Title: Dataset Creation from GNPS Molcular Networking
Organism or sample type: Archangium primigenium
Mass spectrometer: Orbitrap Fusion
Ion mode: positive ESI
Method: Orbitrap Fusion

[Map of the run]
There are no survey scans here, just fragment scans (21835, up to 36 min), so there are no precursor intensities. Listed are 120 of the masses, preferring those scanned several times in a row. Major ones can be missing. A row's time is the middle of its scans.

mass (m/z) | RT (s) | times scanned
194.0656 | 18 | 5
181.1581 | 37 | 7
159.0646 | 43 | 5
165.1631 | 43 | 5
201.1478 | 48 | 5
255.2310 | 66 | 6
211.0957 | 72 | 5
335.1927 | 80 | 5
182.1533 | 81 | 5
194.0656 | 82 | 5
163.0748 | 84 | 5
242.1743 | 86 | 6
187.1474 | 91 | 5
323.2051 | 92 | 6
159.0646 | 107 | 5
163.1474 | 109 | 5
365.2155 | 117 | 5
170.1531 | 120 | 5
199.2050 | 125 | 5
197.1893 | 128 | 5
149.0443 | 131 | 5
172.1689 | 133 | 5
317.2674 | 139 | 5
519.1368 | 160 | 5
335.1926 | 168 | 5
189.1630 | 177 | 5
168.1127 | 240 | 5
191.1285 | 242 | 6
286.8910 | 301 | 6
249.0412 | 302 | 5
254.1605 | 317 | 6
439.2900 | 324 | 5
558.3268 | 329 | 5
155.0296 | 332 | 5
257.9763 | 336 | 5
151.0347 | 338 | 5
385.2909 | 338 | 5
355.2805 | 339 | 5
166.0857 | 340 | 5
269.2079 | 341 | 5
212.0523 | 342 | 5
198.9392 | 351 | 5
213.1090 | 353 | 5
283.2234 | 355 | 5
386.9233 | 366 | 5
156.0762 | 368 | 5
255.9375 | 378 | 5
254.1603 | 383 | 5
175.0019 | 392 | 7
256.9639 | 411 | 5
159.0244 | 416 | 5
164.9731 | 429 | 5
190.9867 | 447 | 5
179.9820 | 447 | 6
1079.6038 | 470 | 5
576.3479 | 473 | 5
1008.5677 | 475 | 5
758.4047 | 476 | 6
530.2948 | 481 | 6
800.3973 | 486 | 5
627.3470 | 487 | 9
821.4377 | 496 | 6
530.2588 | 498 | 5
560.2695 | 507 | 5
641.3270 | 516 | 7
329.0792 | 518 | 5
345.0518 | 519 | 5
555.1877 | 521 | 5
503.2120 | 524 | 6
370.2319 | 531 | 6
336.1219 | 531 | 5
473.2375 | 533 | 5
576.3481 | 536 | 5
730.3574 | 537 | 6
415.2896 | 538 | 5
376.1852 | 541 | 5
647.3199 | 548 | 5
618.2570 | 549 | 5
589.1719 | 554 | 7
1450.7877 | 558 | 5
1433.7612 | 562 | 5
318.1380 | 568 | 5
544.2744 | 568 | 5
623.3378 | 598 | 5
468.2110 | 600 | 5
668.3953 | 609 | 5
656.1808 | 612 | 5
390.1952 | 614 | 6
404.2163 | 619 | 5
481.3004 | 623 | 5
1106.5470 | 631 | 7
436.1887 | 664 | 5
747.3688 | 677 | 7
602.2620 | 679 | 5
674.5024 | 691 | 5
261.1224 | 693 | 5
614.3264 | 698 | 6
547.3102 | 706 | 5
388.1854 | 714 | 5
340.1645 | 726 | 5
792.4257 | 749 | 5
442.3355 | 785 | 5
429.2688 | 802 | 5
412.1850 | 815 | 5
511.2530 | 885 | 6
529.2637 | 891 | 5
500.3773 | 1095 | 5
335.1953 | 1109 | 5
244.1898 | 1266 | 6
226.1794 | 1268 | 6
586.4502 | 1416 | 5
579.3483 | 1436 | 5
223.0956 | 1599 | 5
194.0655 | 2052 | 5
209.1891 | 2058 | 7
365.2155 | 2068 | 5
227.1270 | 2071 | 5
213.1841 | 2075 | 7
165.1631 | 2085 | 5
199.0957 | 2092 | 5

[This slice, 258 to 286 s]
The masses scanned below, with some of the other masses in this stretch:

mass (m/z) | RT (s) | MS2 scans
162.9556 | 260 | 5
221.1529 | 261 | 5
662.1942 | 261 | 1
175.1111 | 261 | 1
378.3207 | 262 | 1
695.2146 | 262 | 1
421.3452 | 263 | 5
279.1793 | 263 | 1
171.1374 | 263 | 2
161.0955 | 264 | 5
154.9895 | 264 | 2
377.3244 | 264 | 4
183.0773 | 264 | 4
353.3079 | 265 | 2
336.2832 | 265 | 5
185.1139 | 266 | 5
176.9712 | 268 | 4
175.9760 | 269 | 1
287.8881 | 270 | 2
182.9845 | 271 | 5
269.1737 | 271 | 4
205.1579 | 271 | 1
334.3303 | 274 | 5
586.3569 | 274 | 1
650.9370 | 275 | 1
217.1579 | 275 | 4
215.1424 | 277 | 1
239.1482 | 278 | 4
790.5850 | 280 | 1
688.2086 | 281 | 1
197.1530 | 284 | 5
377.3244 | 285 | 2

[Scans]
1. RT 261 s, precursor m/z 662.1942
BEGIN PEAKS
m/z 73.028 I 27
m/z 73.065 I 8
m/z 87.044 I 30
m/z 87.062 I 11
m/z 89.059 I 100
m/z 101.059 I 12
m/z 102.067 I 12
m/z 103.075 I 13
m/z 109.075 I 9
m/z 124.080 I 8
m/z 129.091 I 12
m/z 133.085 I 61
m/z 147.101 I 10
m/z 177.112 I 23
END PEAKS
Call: Low-mass fragments fit 147.101 C7H15O3+, 133.085 C6H13O3+, 129.091 C7H13O2+, 103.075 C5H11O2+, 101.059 C5H9O2+, 89.059 C4H9O2+, 87.044 C4H7O2+, 73.065 C4H9O+, 73.028 C3H5O2+. Commonly read as 133.085 (polyethylene glycol unit), 89.059 (polyethylene glycol unit), though other structures fit.

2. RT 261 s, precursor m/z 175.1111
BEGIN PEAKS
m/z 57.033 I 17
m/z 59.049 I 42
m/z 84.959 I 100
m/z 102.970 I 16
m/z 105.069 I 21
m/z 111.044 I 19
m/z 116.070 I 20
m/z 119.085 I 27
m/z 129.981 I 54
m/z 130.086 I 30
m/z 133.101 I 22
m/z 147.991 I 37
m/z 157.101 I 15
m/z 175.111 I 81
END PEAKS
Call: The ion is C12H15O+. Possibly formed in the source.

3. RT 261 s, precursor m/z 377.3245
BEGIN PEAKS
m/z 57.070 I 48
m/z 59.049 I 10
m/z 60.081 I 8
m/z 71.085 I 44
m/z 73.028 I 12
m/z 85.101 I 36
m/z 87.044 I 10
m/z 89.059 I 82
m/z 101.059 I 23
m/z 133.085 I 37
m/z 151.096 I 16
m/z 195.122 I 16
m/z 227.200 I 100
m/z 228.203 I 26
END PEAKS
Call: The ion is C21H45O5+.
Assigned peaks:
  57.070 = C4H9+
  59.049 = C3H7O+
  71.085 = C5H11+
  73.028 = C3H5O2+
  85.101 = C6H13+
  87.044 = C4H7O2+
  101.059 = C5H9O2+
  151.096 = C6H15O4+
  195.122 = C8H19O5+

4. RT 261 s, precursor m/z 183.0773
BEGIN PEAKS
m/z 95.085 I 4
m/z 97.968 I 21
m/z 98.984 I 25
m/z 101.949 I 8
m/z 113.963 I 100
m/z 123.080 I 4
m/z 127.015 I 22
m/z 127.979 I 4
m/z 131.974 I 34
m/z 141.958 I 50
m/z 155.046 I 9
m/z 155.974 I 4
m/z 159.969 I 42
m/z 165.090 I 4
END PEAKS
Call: Best ion formula, uncertain: C6H16O4P+. Much of the strong signal is not assigned to this ion.

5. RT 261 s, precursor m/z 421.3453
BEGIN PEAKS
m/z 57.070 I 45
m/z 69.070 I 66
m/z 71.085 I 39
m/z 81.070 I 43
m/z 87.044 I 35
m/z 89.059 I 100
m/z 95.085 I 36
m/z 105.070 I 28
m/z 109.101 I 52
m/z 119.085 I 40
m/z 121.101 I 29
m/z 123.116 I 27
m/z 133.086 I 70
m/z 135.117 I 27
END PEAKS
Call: The ion is C30H45O+. Another ion of the same compound would help confirm this.
Assigned peaks:
  57.070 = C4H9+
  69.070 = C5H9+
  71.085 = C5H11+
  81.070 = C6H9+
  95.085 = C7H11+
  105.070 = C8H9+
  109.101 = C8H13+
  119.085 = C9H11+
  121.101 = C9H13+
  123.116 = C9H15+
  135.117 = C10H15+

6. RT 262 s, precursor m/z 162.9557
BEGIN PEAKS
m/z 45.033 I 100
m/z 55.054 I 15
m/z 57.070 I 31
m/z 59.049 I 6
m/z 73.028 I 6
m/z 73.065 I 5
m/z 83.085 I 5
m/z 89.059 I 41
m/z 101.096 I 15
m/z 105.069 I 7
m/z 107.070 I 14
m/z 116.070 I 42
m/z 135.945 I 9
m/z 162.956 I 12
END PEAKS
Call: Unknown.

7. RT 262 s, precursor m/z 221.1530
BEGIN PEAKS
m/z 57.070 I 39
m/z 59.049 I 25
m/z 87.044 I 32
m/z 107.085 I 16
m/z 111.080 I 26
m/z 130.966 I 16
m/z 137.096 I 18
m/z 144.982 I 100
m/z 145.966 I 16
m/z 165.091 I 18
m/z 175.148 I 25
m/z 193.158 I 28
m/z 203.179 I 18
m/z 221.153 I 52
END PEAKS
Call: C14H21O2+; most likely C14H20O2 as [M+H]+. No structure assigned.
Assigned peaks:
  57.070 = C4H9+
  59.049 = C3H7O+
  87.044 = C4H7O2+
  107.085 = C8H11+
  111.080 = C7H11O+
  137.096 = C9H13O+ loss of C5H8O
  165.091 = C10H13O2+ loss of C4H8
  175.148 = C13H19+ loss of CH2O2
  193.158 = C13H21O+ loss of CO
  221.153 = C14H21O2+ (precursor)

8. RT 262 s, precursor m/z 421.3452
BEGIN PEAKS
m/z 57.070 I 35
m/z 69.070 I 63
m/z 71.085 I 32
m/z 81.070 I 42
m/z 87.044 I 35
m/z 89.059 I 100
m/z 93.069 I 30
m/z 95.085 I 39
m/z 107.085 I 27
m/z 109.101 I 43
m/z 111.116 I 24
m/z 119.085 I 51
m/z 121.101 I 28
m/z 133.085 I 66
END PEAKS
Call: The ion is C30H45O+. Another ion of the same compound would help confirm this.
Assigned peaks:
  57.070 = C4H9+
  69.070 = C5H9+
  71.085 = C5H11+
  81.070 = C6H9+
  93.069 = C7H9+
  95.085 = C7H11+
  107.085 = C8H11+
  109.101 = C8H13+
  111.116 = C8H15+
  119.085 = C9H11+
  121.101 = C9H13+

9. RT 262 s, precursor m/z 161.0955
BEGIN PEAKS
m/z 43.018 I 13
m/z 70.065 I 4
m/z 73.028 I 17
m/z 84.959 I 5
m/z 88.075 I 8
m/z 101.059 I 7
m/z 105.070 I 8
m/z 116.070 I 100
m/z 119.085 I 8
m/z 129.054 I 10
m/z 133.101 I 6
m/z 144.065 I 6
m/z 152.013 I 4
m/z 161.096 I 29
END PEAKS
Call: The ion is C11H13O+. Possibly formed in the source. Much of the strong signal is not assigned to this ion.

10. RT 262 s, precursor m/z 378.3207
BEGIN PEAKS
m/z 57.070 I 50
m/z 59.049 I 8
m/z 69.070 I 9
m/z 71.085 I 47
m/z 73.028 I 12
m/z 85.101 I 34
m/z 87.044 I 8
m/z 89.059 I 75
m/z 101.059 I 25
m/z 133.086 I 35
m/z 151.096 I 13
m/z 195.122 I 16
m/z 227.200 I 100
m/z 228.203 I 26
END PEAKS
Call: C20H44NO5+; most likely C20H40O5 as [M+NH4]+. No structure assigned.
Candidates for C20H40O5 [M+NH4]+, with the chance of each:
  2-[2-(2-ethoxyethoxy)ethoxy]ethyl dodecanoate, CCCCCCCCCCCC(=O)OCCOCCOCCOCC, p=11%
  something else, p=89%
Assigned peaks:
  57.070 = C4H9+
  59.049 = C3H7O+
  69.070 = C5H9+
  71.085 = C5H11+
  73.028 = C3H5O2+
  85.101 = C6H13+
  87.044 = C4H7O2+
  101.059 = C5H9O2+
  151.096 = C6H15O4+
  195.122 = C8H19O5+

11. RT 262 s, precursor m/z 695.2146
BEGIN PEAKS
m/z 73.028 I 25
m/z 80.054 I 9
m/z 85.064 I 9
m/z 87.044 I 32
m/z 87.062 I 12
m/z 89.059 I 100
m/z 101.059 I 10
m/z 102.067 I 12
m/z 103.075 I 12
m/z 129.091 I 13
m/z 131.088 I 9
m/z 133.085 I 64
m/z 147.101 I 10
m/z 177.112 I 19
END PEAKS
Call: Formula candidates: C32H39O17+, score 0.85. If right, neutral C32H38O17, [M+H]+. If C32H39O17+: assigned product ions: 177.112 C8H17O4+, 147.101 C7H15O3+, 133.085 C6H13O3+, 129.091 C7H13O2+, 103.075 C5H11O2+, 101.059 C5H9O2+, 89.059 C4H9O2+, 87.044 C4H7O2+, 85.064 C5H9O+, 73.028 C3H5O2+.

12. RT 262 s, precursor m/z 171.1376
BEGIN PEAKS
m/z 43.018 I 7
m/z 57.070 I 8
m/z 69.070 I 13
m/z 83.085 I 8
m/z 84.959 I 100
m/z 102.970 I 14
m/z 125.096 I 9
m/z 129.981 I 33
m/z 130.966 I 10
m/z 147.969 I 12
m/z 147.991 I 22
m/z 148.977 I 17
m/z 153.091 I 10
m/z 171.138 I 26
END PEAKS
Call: C10H19O2+; most likely C10H18O2 as [M+H]+. No structure assigned. Much of the strong signal is not assigned to this ion.

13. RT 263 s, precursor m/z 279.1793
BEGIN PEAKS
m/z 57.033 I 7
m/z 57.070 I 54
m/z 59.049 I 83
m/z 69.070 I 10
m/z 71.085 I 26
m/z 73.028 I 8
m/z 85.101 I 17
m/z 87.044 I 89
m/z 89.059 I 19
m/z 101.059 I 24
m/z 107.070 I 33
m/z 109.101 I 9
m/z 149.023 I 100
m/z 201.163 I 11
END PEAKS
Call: The ion is C13H27O6+.
Assigned peaks:
  57.033 = C3H5O+
  57.070 = C4H9+
  59.049 = C3H7O+
  69.070 = C5H9+
  71.085 = C5H11+
  73.028 = C3H5O2+
  85.101 = C6H13+
  87.044 = C4H7O2+
  89.059 = C4H9O2+
  101.059 = C5H9O2+
  107.070 = C4H11O3+
  109.101 = C8H13+

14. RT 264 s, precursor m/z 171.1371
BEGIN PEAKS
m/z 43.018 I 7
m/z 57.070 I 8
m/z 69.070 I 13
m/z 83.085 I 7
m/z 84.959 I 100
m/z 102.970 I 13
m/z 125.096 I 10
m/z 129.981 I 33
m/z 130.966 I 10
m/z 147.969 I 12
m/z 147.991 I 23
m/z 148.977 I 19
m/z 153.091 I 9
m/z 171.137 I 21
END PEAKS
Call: C10H19O2+; most likely C10H18O2 as [M+H]+. No structure assigned. Much of the strong signal is not assigned to this ion.

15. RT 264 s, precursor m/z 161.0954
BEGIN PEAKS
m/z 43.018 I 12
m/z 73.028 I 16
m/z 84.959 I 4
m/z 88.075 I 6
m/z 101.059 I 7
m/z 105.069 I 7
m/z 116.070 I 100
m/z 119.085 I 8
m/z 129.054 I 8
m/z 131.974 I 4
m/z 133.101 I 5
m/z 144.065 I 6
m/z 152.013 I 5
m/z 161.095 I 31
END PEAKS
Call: The ion is C11H13O+. Possibly formed in the source. Much of the strong signal is not assigned to this ion.

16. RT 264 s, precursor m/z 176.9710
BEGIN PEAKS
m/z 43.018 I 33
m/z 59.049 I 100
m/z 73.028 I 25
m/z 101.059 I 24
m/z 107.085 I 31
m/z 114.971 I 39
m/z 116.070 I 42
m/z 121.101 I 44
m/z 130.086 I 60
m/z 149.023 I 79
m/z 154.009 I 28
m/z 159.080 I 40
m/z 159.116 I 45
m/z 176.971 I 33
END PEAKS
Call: Unassigned.

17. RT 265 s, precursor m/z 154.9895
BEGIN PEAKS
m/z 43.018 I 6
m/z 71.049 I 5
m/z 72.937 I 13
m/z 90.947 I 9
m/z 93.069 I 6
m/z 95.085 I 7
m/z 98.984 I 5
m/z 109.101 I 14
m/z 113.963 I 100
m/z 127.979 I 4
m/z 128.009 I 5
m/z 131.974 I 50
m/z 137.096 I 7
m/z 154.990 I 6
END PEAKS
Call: Reads as iron adduct ion (FeC4H7N2O+).

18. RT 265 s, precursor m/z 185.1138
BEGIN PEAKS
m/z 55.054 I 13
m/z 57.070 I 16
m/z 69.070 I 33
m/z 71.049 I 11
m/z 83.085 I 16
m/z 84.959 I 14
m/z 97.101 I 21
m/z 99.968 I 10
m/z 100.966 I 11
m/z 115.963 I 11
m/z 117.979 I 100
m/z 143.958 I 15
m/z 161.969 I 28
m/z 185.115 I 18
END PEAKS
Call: Low-mass fragments fit 57.070 C4H9+.

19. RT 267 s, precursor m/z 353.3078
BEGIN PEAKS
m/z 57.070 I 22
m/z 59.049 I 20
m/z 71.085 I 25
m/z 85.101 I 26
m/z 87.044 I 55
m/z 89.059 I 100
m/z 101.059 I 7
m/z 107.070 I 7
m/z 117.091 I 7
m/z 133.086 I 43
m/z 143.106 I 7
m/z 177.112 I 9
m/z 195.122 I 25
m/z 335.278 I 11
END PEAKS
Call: Tentatively 2-[2-[2-(2-decoxyethoxy)ethoxy]ethoxy]ethanol, CCCCCCCCCCOCCOCCOCCOCCO or a related isomer (C18H38O5, [M+NH4]+). The selected precursor is its M+1 isotope peak.

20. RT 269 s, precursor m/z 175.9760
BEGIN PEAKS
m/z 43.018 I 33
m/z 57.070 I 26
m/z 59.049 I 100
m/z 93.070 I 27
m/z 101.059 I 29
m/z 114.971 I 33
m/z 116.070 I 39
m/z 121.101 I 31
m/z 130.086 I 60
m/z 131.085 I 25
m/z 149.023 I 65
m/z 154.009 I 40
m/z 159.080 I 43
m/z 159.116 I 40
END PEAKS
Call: Low-mass fragments fit 43.018 C2H3O+.

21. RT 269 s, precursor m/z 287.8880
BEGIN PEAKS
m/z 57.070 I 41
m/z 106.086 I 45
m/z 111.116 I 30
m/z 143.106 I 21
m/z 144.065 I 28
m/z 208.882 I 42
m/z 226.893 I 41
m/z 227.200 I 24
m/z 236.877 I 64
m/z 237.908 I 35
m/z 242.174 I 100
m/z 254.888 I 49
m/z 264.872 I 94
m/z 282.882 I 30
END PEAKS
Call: Low-mass fragments fit 57.070 C4H9+.

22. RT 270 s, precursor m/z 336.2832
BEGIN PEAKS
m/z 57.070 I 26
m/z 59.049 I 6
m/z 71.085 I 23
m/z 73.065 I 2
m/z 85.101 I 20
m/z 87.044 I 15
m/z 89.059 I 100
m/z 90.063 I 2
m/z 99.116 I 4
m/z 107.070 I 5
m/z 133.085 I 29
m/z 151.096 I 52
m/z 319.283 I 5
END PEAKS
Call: Low-mass fragments fit 133.085 C6H13O3+, 107.070 C4H11O3+, 89.059 C4H9O2+, 87.044 C4H7O2+, 85.101 C6H13+, 71.085 C5H11+, 59.049 C3H7O+, 57.070 C4H9+. Commonly read as 133.085 (polyethylene glycol unit), 89.059 (polyethylene glycol unit), though other structures fit.

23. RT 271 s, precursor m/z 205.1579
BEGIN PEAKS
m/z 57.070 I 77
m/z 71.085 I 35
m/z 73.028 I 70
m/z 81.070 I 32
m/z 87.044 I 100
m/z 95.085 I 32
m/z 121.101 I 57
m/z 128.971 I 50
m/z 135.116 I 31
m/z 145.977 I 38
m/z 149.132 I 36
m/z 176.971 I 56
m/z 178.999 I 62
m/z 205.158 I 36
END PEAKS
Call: The ion is C14H21O+.

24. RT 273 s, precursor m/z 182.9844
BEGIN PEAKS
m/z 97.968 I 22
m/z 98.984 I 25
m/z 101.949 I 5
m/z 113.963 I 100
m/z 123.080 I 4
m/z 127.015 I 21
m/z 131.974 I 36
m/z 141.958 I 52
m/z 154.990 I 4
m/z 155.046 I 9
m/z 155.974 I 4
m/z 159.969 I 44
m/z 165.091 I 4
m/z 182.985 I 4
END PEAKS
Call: Reads as iron adduct ion (FeC5H7N2O2+).

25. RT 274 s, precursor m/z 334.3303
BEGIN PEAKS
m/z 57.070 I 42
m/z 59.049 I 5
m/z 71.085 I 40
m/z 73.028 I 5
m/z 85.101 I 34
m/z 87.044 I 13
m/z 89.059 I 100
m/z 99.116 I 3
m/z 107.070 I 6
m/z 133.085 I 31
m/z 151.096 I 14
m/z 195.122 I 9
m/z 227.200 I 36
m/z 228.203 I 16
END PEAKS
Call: C19H44NO3+; most likely C19H40O3 as [M+NH4]+. No structure assigned.
Candidates for C19H40O3 [M+NH4]+, with the chance of each:
  2-(2-pentadecoxyethoxy)ethanol, CCCCCCCCCCCCCCCOCCOCCO, p=46%
  something else, p=54%
Assigned peaks:
  57.070 = C4H9+
  59.049 = C3H7O+
  71.085 = C5H11+
  73.028 = C3H5O2+
  85.101 = C6H13+
  87.044 = C4H7O2+
  107.070 = C4H11O3+

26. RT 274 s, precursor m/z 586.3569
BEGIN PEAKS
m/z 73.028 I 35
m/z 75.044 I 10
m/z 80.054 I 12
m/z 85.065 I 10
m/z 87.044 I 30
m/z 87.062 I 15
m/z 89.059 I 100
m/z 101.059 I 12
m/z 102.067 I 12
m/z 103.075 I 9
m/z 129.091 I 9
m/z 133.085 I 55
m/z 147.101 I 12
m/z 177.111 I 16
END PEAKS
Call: Best ion formula, uncertain: C30H52NO10+.
Assigned peaks:
  73.028 = C3H5O2+
  75.044 = C3H7O2+
  85.065 = C5H9O+
  87.044 = C4H7O2+
  89.059 = C4H9O2+
  101.059 = C5H9O2+
  103.075 = C5H11O2+
  129.091 = C7H13O2+
  133.085 = C6H13O3+
  147.101 = C7H15O3+
  177.111 = C8H17O4+

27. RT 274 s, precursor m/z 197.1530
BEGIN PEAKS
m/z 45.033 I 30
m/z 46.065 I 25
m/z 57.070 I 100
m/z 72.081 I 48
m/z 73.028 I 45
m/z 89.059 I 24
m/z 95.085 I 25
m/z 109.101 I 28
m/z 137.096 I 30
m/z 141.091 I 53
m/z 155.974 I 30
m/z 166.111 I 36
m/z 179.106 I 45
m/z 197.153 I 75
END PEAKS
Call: Losses from the precursor: CH5N to 166.111, C4H8 to 141.091. Low-mass fragments fit 141.091 C8H13O2+, 137.096 C9H13O+, 109.101 C8H13+, 95.085 C7H11+, 89.059 C4H9O2+, 73.028 C3H5O2+, 57.070 C4H9+, 46.065 C2H8N+, 45.033 C2H5O+. Commonly read as 89.059 (polyethylene glycol unit), though other structures fit.

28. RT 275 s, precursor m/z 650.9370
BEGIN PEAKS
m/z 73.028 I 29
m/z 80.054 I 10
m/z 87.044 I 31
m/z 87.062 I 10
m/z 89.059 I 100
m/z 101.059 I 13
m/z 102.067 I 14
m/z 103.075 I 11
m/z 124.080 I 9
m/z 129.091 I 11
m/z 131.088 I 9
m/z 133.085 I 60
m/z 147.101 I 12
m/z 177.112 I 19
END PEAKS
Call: Low-mass fragments fit 147.101 C7H15O3+, 133.085 C6H13O3+, 129.091 C7H13O2+, 103.075 C5H11O2+, 101.059 C5H9O2+, 89.059 C4H9O2+, 87.044 C4H7O2+, 73.028 C3H5O2+. Commonly read as 133.085 (polyethylene glycol unit), 89.059 (polyethylene glycol unit), though other structures fit.

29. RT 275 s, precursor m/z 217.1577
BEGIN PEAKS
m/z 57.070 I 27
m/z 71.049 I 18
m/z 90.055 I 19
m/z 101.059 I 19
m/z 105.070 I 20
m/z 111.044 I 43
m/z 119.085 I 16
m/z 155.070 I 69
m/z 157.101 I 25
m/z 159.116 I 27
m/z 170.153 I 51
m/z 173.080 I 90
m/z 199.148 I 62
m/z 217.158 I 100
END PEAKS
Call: Best ion formula, uncertain: C15H21O+.

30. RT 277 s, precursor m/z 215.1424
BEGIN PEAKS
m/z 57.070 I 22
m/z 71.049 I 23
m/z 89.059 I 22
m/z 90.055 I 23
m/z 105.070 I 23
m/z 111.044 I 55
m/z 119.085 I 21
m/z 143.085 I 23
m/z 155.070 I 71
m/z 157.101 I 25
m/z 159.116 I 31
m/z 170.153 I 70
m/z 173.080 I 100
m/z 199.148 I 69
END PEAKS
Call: The ion is C15H19O+. Another ion of the same compound would help confirm this. Much of the strong signal is not assigned to this ion.

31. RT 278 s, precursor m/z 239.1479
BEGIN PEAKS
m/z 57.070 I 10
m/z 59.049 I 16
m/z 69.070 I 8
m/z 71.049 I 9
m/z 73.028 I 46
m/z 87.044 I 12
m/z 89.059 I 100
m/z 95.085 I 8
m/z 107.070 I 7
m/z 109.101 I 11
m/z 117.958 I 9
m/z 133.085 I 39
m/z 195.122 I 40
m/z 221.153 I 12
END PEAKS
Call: Tentatively pentaethylene glycol, OCCOCCOCCOCCOCCO or a related isomer (C10H22O6, [M+H]+).
Candidates for C10H22O6 [M+H]+, with the chance of each:
  pentaethylene glycol, OCCOCCOCCOCCOCCO, p=42%
  something else, p=58%
Assigned peaks:
  57.070 = C4H9+
  59.049 = C3H7O+
  69.070 = C5H9+
  71.049 = C4H7O+
  73.028 = C3H5O2+
  87.044 = C4H7O2+
  89.059 = C4H9O2+
  95.085 = C7H11+
  107.070 = C4H11O3+
  109.101 = C8H13+
  133.085 = C6H13O3+
  195.122 = C8H19O5+ loss of C2H4O

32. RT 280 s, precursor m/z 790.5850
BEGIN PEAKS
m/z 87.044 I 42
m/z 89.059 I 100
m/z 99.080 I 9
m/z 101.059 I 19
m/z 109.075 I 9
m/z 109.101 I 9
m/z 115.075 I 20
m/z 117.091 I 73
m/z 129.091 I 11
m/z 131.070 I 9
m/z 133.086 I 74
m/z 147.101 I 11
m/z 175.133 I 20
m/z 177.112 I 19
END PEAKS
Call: Best ion formula, uncertain: C39H84NO14+. The call may need more than this one scan.
Candidates for C39H80O14 [M+NH4]+, with the chance of each:
  CCCCCCCCCCCCCOCCOCCOCCOCCOCCOCCOCCOCCOCCOCCOCCOCCOCCO, p=17%
  CC(C)CCCCCCCCCCOCCOCCOCCOCCOCCOCCOCCOCCOCCOCCOCCOCCOCCO, p=3%
  something else, p=80%
Assigned peaks:
  87.044 = C4H7O2+
  89.059 = C4H9O2+
  99.080 = C6H11O+
  101.059 = C5H9O2+
  109.101 = C8H13+
  115.075 = C6H11O2+
  117.091 = C6H13O2+
  129.091 = C7H13O2+
  131.070 = C6H11O3+
  133.086 = C6H13O3+
  147.101 = C7H15O3+
  175.133 = C9H19O3+
  177.112 = C8H17O4+

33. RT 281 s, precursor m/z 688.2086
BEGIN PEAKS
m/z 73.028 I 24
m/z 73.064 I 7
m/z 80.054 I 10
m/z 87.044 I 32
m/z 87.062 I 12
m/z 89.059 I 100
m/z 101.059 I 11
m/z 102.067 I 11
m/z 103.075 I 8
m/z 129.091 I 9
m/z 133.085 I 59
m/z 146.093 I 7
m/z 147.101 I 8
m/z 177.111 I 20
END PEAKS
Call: Low-mass fragments fit 147.101 C7H15O3+, 133.085 C6H13O3+, 129.091 C7H13O2+, 103.075 C5H11O2+, 101.059 C5H9O2+, 89.059 C4H9O2+, 87.044 C4H7O2+, 73.064 C4H9O+, 73.028 C3H5O2+. Commonly read as 133.085 (polyethylene glycol unit), 89.059 (polyethylene glycol unit), though other structures fit.

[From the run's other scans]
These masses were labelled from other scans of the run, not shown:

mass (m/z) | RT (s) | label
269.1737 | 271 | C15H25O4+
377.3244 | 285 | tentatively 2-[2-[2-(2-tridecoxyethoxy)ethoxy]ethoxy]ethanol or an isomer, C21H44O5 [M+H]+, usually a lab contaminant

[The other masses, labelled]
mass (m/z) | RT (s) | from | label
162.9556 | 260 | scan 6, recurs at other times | no label (perhaps background, or a peak's tail)
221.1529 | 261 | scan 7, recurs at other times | probably C14H20O2 [M+H]+ (perhaps background, or a peak's tail)
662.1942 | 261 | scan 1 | no label
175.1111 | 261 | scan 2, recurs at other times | probably C12H15O+ (perhaps background, or a peak's tail)
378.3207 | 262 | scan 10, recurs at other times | probably C20H40O5 [M+NH4]+ (perhaps background, or a peak's tail)
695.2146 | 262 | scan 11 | no label
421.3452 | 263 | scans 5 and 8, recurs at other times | probably C30H45O+ (perhaps background, or a peak's tail)
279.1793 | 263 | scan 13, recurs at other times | C13H27O6+ (perhaps background, or a peak's tail)
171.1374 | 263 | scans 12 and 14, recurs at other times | probably C10H18O2 [M+H]+ (the spectrum may be mixed) (perhaps background, or a peak's tail)
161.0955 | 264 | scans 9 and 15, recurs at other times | probably C11H13O+ (the spectrum may be mixed) (perhaps background, or a peak's tail)
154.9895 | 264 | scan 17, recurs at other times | probably an iron adduct ion (perhaps background, or a peak's tail)
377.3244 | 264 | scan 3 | C21H45O5+
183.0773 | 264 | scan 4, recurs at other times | tentatively C6H16O4P+ (the spectrum may be mixed) (perhaps background, or a peak's tail)
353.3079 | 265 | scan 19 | perhaps an isotope peak of C18H42NO5+
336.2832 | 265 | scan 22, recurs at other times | no label (perhaps background, or a peak's tail)
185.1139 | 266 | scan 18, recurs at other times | no label (perhaps background, or a peak's tail)
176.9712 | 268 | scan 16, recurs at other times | no label (perhaps background, or a peak's tail)
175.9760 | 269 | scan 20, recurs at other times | no label (perhaps background, or a peak's tail)
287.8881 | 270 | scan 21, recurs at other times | no label (perhaps background, or a peak's tail)
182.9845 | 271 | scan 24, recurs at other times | probably an iron adduct ion (perhaps background, or a peak's tail)
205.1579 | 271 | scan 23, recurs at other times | probably C14H21O+ (perhaps background, or a peak's tail)
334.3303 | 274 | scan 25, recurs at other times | probably C19H40O3 [M+NH4]+ (perhaps background, or a peak's tail)
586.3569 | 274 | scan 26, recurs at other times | tentatively C30H52NO10+ (perhaps background, or a peak's tail)
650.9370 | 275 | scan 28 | no label
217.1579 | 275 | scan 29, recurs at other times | tentatively C15H21O+ (perhaps background, or a peak's tail)
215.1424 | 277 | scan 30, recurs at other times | probably C15H19O+ (the spectrum may be mixed) (perhaps background, or a peak's tail)
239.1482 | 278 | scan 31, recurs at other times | tentatively pentaethylene glycol or an isomer, C10H22O6 [M+H]+, usually a lab contaminant (perhaps background, or a peak's tail)
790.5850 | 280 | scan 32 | tentatively C39H84NO14+
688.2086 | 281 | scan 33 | no label
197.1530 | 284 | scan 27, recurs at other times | no label (perhaps background, or a peak's tail)